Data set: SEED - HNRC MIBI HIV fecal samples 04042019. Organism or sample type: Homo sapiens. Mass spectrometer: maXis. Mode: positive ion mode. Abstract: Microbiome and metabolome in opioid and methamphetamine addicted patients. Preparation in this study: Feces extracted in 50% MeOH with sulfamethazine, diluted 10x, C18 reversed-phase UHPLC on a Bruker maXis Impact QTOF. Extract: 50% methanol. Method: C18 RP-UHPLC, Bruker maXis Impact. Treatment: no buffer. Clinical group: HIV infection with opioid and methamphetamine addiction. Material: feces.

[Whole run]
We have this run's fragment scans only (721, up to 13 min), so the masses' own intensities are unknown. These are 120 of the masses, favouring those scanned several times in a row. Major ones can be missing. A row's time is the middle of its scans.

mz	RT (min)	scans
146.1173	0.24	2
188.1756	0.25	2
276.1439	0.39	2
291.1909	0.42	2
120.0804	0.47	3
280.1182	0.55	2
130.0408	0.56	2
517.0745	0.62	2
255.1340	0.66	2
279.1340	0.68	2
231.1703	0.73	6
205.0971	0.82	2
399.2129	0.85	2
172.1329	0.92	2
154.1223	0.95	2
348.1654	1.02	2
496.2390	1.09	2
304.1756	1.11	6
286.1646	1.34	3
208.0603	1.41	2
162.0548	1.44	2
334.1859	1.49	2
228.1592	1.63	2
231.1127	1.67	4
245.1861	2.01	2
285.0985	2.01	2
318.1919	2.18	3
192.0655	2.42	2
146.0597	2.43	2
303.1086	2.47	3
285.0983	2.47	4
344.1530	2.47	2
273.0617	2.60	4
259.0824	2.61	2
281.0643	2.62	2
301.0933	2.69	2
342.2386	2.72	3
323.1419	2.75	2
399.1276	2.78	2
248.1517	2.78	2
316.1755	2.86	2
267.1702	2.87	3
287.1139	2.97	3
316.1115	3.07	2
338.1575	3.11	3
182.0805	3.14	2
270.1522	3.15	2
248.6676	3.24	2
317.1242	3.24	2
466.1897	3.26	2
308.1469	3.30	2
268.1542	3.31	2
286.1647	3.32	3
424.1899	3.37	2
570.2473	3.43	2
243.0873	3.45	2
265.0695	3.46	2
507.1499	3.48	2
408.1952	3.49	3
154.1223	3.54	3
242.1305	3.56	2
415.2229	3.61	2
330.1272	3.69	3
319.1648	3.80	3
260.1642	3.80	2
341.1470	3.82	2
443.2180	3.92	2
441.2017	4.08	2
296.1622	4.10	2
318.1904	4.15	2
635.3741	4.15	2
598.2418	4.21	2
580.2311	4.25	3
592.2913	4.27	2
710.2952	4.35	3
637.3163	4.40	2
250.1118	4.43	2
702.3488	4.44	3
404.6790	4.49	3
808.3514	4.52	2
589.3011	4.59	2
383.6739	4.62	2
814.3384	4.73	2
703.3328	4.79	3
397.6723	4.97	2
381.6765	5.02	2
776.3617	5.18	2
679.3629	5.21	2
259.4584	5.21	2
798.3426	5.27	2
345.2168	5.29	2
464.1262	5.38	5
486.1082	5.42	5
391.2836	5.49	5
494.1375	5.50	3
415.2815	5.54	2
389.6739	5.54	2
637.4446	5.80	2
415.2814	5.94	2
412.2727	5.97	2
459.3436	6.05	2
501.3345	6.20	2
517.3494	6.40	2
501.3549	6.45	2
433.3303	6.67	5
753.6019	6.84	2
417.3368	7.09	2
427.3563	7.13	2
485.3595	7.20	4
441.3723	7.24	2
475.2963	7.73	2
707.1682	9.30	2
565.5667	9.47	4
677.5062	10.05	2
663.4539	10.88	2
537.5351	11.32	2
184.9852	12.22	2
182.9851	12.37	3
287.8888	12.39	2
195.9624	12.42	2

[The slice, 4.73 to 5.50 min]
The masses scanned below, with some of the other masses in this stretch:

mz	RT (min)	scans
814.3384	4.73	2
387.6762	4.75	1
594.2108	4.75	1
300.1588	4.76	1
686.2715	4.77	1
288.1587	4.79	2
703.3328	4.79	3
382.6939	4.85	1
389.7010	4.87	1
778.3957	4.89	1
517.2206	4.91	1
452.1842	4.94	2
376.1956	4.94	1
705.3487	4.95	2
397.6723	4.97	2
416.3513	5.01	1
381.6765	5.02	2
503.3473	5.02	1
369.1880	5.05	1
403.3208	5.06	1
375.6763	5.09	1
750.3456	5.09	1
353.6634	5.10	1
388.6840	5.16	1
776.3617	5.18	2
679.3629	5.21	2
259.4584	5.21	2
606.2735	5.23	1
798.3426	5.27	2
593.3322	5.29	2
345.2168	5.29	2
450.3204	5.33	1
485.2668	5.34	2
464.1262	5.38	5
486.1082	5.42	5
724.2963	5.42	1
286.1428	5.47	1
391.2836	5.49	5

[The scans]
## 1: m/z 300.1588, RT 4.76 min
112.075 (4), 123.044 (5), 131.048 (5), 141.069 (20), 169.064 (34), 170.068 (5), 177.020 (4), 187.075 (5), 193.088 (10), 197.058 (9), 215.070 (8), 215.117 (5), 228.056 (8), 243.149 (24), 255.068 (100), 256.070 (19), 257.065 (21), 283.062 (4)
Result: Tentative composition C18H22NO3+. Much of the strong signal is not assigned to this ion.

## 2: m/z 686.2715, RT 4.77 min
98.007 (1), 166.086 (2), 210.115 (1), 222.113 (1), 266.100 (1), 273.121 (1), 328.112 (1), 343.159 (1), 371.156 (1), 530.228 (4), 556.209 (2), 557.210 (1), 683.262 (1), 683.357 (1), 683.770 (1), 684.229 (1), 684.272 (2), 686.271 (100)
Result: Tentative composition C32H45N3NaO10S+. (p = 0.56).
Peak formulas, by exact mass: 686.271 = C32H45N3NaO10S+ (precursor) | 343.159 = C13H27O10+ | 273.121 = C13H18N2NaO3+ | 222.113 = C15H14N2+• | 210.115 = C8H20NO3S+ | 166.086 = C9H12NO2+

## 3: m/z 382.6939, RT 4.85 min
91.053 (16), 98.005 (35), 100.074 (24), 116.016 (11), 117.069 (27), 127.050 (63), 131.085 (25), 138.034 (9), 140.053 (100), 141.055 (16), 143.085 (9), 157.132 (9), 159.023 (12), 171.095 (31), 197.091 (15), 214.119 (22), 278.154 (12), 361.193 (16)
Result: Small ions: 143.085 C11H11+, 131.085 C10H11+, 127.050 C5H7N2O2+, 117.069 C9H9+.

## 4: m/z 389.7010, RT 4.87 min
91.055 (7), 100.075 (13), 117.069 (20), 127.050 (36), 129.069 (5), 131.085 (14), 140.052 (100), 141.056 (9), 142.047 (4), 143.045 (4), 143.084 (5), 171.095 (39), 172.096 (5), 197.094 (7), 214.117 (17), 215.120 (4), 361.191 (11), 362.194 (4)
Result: Small ions: 131.085 C10H11+, 129.069 C10H9+, 127.050 C5H7N2O2+, 117.069 C9H9+.

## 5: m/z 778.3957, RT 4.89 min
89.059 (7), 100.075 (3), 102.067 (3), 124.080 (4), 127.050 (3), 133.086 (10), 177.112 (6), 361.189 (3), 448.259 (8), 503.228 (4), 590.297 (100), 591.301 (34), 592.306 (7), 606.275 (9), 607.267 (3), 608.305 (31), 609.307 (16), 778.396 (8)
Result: Small ions: 133.086 C6H13O3+, 89.059 C4H9O2+.

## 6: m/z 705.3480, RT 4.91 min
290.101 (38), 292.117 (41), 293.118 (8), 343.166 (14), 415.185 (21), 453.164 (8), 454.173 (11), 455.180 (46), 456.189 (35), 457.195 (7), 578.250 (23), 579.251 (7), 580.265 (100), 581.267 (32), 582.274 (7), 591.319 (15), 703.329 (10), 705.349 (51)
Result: Tentative composition C38H49N4O9+. Another ion of the same compound would help confirm this. (p = 0.59).
Peak formulas, by exact mass: 705.349 = C38H49N4O9+ (precursor) | 591.319 = C35H45NO7+• | 457.195 = C24H29N2O7+ | 456.189 = C27H26N3O4+ | 455.180 = C24H27N2O7+ | 454.173 = C27H24N3O4+ | 453.164 = C24H25N2O7+ | 415.185 = C22H27N2O6+ | 292.117 = C15H18NO5+ | 290.101 = C15H16NO5+

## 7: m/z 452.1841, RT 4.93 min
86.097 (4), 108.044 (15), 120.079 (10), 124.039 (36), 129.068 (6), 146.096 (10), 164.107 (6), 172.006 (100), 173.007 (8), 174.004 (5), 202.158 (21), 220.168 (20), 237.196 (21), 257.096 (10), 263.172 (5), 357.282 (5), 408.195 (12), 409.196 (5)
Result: Tentative composition C21H30N3O6S+. (p = 0.67).
Peak formulas, by exact mass: 408.195 = C20H30N3O4S+ (loss of CO2) | 257.096 = C19H13O+ | 237.196 = C14H25N2O+ | 220.168 = C14H22NO+ | 202.158 = C14H20N+ | 172.006 = C6H6NO3S+ | 164.107 = C10H14NO+ | 146.096 = C10H12N+ | 124.039 = C6H6NO2+ | 120.079 = C8H10N+ | 108.044 = C6H6NO+

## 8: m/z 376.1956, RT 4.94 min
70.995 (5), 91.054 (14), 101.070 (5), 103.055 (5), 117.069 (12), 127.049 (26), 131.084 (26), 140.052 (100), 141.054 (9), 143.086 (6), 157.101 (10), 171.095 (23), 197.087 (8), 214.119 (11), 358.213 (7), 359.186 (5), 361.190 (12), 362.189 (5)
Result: Small ions: 157.101 C12H13+, 127.049 C5H7N2O2+, 117.069 C9H9+, 91.054 C7H7+.

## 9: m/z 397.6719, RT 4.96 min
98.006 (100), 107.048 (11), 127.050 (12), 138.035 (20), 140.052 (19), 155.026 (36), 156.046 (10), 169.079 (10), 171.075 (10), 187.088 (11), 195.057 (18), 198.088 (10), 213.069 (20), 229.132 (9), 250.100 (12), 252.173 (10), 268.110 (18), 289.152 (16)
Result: Small ions: 171.075 C7H11N2O3+, 127.050 C5H7N2O2+.

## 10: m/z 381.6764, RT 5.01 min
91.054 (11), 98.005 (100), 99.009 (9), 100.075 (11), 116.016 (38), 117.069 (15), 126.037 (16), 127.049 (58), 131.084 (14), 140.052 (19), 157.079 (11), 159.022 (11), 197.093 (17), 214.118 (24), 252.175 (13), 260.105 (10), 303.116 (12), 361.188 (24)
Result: Small ions: 131.084 C10H11+, 127.049 C5H7N2O2+, 117.069 C9H9+, 91.054 C7H7+.

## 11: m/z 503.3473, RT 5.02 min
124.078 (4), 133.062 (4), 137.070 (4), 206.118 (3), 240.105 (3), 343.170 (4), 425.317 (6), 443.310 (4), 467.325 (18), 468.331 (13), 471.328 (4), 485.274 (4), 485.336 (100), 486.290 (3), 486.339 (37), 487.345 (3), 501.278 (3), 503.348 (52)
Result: Losses from the precursor: H2O to 485.336, 2 H2O to 467.325.

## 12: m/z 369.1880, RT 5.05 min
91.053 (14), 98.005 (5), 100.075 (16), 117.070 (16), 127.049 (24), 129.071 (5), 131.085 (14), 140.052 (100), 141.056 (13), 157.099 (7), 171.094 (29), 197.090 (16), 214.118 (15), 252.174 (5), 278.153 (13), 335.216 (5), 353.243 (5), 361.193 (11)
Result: Small ions: 131.085 C10H11+, 127.049 C5H7N2O2+, 117.070 C9H9+.

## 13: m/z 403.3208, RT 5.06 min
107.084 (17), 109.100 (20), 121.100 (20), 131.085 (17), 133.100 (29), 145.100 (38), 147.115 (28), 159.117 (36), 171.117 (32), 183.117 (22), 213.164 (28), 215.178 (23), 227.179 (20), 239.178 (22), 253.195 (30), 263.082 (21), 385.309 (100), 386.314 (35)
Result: Ion C26H43O3+, likely [M+H-2H2O]+ of C26H46O5; structure open. (p = 0.89). Likely class: Steroids and steroid derivatives.
Ranked candidates for C26H46O5 [M+H-2H2O]+: CC(CCC(O)CCO)C1CCC2C3C(O)CC4CC(O)CCC4(C)C3CC(O)C12C 0.09 | CC(CCCC(O)CO)C1CCC2C3C(O)CC4CC(O)CCC4(C)C3CC(O)C12C (in silico) 0.08 | CC(O)C(O)CCC(C)C1CCC2C3C(O)CC4CC(O)CCC4(C)C3CC(O)C12C 0.07 | CC(CC(O)CCCO)C1CCC2C3C(O)CC4CC(O)CCC4(C)C3CC(O)C12C 0.05 | something else 0.71
Peak formulas, by exact mass: 385.309 = C26H41O2+ (loss of H2O) | 227.179 = C17H23+ | 215.178 = C16H23+ | 171.117 = C13H15+ | 159.117 = C12H15+ | 145.100 = C11H13+ | 133.100 = C10H13+ | 131.085 = C10H11+ | 121.100 = C9H13+ | 109.100 = C8H13+ | 107.084 = C8H11+

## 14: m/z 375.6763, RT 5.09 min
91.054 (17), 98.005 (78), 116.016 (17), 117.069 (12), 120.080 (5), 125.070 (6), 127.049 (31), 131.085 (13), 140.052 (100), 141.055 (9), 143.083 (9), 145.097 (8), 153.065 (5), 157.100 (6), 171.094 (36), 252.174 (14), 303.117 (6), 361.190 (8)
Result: Small ions: 145.097 C6H13N2O2+, 131.085 C10H11+, 127.049 C5H7N2O2+, 120.080 C8H10N+, 117.069 C9H9+, 91.054 C7H7+. Possible markers: 91.054 (benzyl or tropylium).

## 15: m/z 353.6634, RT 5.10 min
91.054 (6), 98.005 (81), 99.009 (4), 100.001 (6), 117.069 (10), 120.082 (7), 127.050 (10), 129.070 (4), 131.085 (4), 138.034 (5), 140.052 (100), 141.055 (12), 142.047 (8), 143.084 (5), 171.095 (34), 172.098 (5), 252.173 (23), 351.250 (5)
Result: Small ions: 127.050 C5H7N2O2+, 117.069 C9H9+, 91.054 C7H7+.

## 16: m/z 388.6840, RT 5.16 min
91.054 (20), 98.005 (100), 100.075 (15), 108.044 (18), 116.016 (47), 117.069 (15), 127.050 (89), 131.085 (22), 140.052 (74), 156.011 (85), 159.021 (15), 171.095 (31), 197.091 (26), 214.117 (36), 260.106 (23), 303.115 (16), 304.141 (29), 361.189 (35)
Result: Small ions: 131.085 C10H11+, 127.050 C5H7N2O2+, 117.069 C9H9+, 91.054 C7H7+. Possible markers: 91.054 (benzyl or tropylium).

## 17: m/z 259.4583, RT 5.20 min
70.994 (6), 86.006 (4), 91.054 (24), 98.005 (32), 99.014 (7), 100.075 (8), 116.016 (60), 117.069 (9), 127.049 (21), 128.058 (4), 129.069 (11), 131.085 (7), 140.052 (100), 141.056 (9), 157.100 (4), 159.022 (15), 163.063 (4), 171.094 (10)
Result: Not annotated.

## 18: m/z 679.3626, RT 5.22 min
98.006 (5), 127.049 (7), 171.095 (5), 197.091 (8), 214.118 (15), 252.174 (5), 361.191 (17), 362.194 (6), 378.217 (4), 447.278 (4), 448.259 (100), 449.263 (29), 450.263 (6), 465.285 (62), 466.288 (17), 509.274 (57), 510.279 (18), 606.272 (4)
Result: Tentatively CC(C)c1nc(CN(C)C(=O)NC(CCN2CCOCC2)C(=O)NC(CCC(Cc2ccccc2)NC(=O)O)Cc2ccccc2)cs1 or a related isomer (C36H50N6O5S, [M+H]+). (p = 0.52). Likely class: Carboxylic acids and derivatives.
Ranked candidates for C36H50N6O5S [M+H]+: CC(C)c1nc(CN(C)C(=O)NC(CCN2CCOCC2)C(=O)NC(CCC(Cc2ccccc2)NC(=O)O)Cc2ccccc2)cs1 0.39 | something else 0.61
Peak formulas, by exact mass: 509.274 = C28H37N4O5+ | 214.118 = C9H16N3O3+ | 197.091 = C9H13N2O3+ | 171.095 = C8H15N2S+ | 98.006 = C4H4NS+

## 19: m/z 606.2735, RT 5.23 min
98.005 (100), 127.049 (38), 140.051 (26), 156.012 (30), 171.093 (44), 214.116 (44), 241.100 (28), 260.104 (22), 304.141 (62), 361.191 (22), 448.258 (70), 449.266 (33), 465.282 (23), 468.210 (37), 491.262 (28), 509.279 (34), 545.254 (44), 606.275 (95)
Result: Small ions: 127.049 C5H7N2O2+.

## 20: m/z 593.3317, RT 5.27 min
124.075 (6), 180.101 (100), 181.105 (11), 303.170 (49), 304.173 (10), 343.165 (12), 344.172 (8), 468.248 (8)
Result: Tentatively Urobilinogen, CCC1=C(C)C(Cc2[nH]c(Cc3[nH]c(CC4NC(=O)C(C)=C4CC)c(C)c3CCC(=O)O)c(CCC(=O)O)c2C)NC1=O (C33H44N4O6, [M+H]+). (p = 0.65).
Ranked candidates for C33H44N4O6 [M+H]+: Urobilinogen, CCC1=C(C)C(Cc2[nH]c(Cc3[nH]c(CC4NC(=O)C(C)=C4CC)c(C)c3CCC(=O)O)c(CCC(=O)O)c2C)NC1=O 0.65 | CCC1=C(C)C(Cc2[nH]c(Cc3[nH]c(CC4NC(=O)C(CC)=C4C)c(C)c3CCC(=O)O)c(CCC(=O)O)c2C)NC1=O 0.06 | something else 0.29
Peak formulas, by exact mass: 468.248 = C26H34N3O5+ | 343.165 = C19H23N2O4+ | 303.170 = C17H23N2O3+ | 180.101 = C10H14NO2+ | 124.075 = C7H10NO+

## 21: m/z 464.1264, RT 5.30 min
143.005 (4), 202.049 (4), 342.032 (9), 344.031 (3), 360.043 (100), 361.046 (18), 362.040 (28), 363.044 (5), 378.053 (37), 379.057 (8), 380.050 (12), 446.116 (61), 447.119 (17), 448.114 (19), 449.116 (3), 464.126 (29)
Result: The ion is C23H24ClFNO6+. (p = 0.96). Likely class: Quinolines and derivatives.
Peak formulas, by exact mass: 464.126 = C23H24ClFNO6+ (precursor) | 446.116 = C23H22ClFNO5+ (loss of H2O) | 378.053 = C18H14ClFNO5+ (loss of C5H10O) | 362.040 = C17H13ClNO6+ | 360.043 = C18H12ClFNO4+ | 143.005 = C7H5ClF+

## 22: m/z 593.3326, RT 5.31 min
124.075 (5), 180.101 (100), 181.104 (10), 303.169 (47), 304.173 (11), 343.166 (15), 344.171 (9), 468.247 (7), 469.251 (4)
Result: Tentatively Urobilinogen, CCC1=C(C)C(Cc2[nH]c(Cc3[nH]c(CC4NC(=O)C(C)=C4CC)c(C)c3CCC(=O)O)c(CCC(=O)O)c2C)NC1=O (C33H44N4O6, [M+H]+). (p = 0.65). Likely class: Tetrapyrroles and derivatives.
Ranked candidates for C33H44N4O6 [M+H]+: Urobilinogen, CCC1=C(C)C(Cc2[nH]c(Cc3[nH]c(CC4NC(=O)C(C)=C4CC)c(C)c3CCC(=O)O)c(CCC(=O)O)c2C)NC1=O 0.65 | CCC1=C(C)C(Cc2[nH]c(Cc3[nH]c(CC4NC(=O)C(CC)=C4C)c(C)c3CCC(=O)O)c(CCC(=O)O)c2C)NC1=O 0.06 | something else 0.29
Peak formulas, by exact mass: 468.247 = C26H34N3O5+ | 343.166 = C22H21N3O+• | 303.169 = C17H23N2O3+ | 180.101 = C10H14NO2+ | 124.075 = C7H10NO+

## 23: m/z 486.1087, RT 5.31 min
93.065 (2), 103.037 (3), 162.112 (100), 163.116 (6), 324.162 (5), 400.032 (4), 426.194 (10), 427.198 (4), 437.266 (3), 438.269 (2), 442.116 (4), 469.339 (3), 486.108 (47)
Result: Ion C23H23ClFNNaO6+, likely [M+Na]+ of C23H23ClFNO6; structure open. Another ion of the same compound would help confirm this. (p = 0.89).
Peak formulas, by exact mass: 486.108 = C23H23ClFNNaO6+ (precursor) | 162.112 = C7H16NO3+

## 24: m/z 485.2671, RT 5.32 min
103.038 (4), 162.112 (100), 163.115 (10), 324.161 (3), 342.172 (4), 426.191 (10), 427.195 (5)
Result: Formula candidates: C24H41N2O6S+, score 0.18.

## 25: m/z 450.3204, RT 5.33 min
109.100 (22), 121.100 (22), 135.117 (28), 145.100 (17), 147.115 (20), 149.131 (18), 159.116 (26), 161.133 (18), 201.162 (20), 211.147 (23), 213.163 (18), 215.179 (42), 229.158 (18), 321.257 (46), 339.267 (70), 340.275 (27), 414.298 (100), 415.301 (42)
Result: [M+H]+ of C26H43NO5, probably Glycoursodeoxycholic acid, CC(CCC(=O)NCC(=O)O)C1CCC2C3C(O)CC4CC(O)CCC4(C)C3CCC12C. (p = 0.81).
Ranked candidates for C26H43NO5 [M+H]+: Glycoursodeoxycholic acid, CC(CCC(=O)NCC(=O)O)C1CCC2C3C(O)CC4CC(O)CCC4(C)C3CCC12C 0.81 | glycodeoxycholic acid, CC(CCC(=O)NCC(=O)O)C1CCC2C3CCC4CC(O)CCC4(C)C3CC(O)C12C 0.03 | something else 0.16
Peak formulas, by exact mass: 414.298 = C26H40NO3+ (loss of 2 H2O) | 340.275 = C24H36O+• | 339.267 = C24H35O+ | 321.257 = C24H33+ | 229.158 = C16H21O+ | 215.179 = C16H23+ | 213.163 = C16H21+ | 211.147 = C16H19+ | 201.162 = C15H21+ | 159.116 = C12H15+ | 149.131 = C11H17+ | 147.115 = C11H15+ | 145.100 = C11H13+ | 135.117 = C10H15+ | 121.100 = C9H13+ | 109.100 = C8H13+

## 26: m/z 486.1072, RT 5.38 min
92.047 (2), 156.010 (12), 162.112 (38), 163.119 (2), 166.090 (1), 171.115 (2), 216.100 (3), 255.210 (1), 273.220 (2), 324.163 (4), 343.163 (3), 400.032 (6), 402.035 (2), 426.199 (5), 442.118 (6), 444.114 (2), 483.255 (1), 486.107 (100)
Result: Ion C23H23ClFNNaO6+, likely [M+Na]+ of C23H23ClFNO6; structure open. (p = 0.90). Likely class: Quinolines and derivatives. Another ion of the same compound would help confirm this.
Peak formulas, by exact mass: 486.107 = C23H23ClFNNaO6+ (precursor) | 442.118 = C22H23ClFNNaO4+ (loss of CO2) | 400.032 = C18H13ClFNNaO5+ (loss of C5H10O) | 162.112 = C7H16NO3+ | 92.047 = C4H7NNa+

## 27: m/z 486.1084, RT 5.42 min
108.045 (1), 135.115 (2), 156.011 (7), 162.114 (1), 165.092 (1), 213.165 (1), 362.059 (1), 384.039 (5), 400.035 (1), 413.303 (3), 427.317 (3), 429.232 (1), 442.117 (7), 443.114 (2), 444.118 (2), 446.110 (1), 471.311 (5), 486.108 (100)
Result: Ion C23H23ClFNNaO6+, likely [M+Na]+ of C23H23ClFNO6; structure open. Another ion of the same compound would help confirm this. (p = 0.91).
Peak formulas, by exact mass: 486.108 = C23H23ClFNNaO6+ (precursor) | 444.118 = C23H23ClNO6+ (loss of FNa) | 442.117 = C22H23ClFNNaO4+ (loss of CO2) | 362.059 = C18H14ClFNO4+ | 165.092 = C7H14FO3+ | 135.115 = C10H15+

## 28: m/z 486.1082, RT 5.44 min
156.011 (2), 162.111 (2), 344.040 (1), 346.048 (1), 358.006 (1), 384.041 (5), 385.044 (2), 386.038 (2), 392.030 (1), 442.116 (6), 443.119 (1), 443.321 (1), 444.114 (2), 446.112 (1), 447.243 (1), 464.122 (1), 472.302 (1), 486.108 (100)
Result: Ion C23H23ClFNNaO6+, likely [M+Na]+ of C23H23ClFNO6; structure open. Another ion of the same compound would help confirm this. (p = 0.91).
Peak formulas, by exact mass: 486.108 = C23H23ClFNNaO6+ (precursor) | 442.116 = C22H23ClFNNaO4+ (loss of CO2) | 386.038 = C17H14ClNNaO6+ | 358.006 = C15H10ClNNaO6+ | 162.111 = C7H16NO3+

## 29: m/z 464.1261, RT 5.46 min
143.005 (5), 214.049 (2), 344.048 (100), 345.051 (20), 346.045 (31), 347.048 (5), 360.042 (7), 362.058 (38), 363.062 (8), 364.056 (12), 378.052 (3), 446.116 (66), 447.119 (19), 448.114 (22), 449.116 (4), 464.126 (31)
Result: Comes out with scan 23, and together they fit one molecule, C23H23ClFNO6, as [M+Na]+ there and [M+H]+ here. So this ion is probably C23H24ClFNO6+.
Ranked candidates for C23H23ClFNO6 [M+H]+: COc1cc2c(cc1Cc1cccc(Cl)c1F)c(=O)c(C(=O)O)cn2C(CO)C(C)CO (in silico) 0.18 | COc1cc(Cc2cccc(Cl)c2F)c2c(c1)N(C(CO)C(C)C)C(=O)C(C(=O)O)C2=O 0.03 | something else 0.79
Peak formulas, by exact mass: 464.126 = C23H24ClFNO6+ (precursor) | 446.116 = C23H22ClFNO5+ (loss of H2O) | 364.056 = C17H15ClNO6+ | 360.042 = C18H12ClFNO4+ | 346.045 = C17H13ClNO5+ | 344.048 = C18H12ClFNO3+ | 143.005 = C7H5ClF+

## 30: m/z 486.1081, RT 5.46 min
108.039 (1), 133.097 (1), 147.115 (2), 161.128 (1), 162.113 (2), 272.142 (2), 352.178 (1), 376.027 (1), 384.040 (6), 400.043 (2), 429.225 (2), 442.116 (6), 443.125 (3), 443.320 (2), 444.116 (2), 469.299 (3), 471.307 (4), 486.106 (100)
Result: The ion is C23H23ClFNNaO6+. Another ion of the same compound would help confirm this.

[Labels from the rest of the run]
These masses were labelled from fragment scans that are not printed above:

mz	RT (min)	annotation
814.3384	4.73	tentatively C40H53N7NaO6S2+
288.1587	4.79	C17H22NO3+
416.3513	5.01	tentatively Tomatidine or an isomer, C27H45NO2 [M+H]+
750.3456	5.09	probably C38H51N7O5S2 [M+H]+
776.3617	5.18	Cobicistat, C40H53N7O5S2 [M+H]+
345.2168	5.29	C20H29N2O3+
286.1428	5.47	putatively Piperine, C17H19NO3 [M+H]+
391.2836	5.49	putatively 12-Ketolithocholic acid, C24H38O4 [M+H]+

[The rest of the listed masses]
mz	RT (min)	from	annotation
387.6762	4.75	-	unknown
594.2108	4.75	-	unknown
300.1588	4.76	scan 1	tentatively C18H22NO3+ (the spectrum may be mixed)
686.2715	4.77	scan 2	tentatively C32H45N3NaO10S+
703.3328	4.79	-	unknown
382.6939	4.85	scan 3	unknown
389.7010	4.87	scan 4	unknown
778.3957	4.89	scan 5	unknown
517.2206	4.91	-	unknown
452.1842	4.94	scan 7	tentatively C21H30N3O6S+
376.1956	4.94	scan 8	unknown
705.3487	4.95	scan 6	tentatively C38H49N4O9+
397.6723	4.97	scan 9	unknown
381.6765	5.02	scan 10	unknown
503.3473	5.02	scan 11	unknown
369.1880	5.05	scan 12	unknown
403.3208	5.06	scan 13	probably C26H46O5 [M+H-2H2O]+
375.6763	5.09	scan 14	unknown
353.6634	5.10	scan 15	unknown
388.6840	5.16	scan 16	unknown
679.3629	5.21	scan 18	tentatively CC(C)c1nc(CN(C)C(=O)NC(CCN2CCOCC2)C(=O)NC(CCC(Cc2ccccc2)NC(=O)O)Cc2ccccc2)cs1 or an isomer, C36H50N6O5S [M+H]+
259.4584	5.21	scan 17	unknown
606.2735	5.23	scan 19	unknown
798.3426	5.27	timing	probably [M+Na]+ of the molecule that gives 776.3617 (Cobicistat)
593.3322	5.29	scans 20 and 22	tentatively Urobilinogen, C33H44N4O6 [M+H]+
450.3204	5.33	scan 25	likely Glycoursodeoxycholic acid, C26H43NO5 [M+H]+
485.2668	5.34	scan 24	unknown
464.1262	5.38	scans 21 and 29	probably C23H23ClFNO6 [M+H]+
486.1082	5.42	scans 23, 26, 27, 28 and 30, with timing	probably [M+Na]+ of the molecule that gives 464.1262 (C23H23ClFNO6)
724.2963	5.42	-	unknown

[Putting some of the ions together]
- At 5.18 min, 2 masses probably come from one molecule, Cobicistat (C40H53N7O5S2): 776.3617 [M+H]+ and 798.3426 [M+Na]+.
- At 5.38 min, 2 masses probably come from one molecule, C23H23ClFNO6: 464.1262 [M+H]+ and 486.1082 [M+Na]+.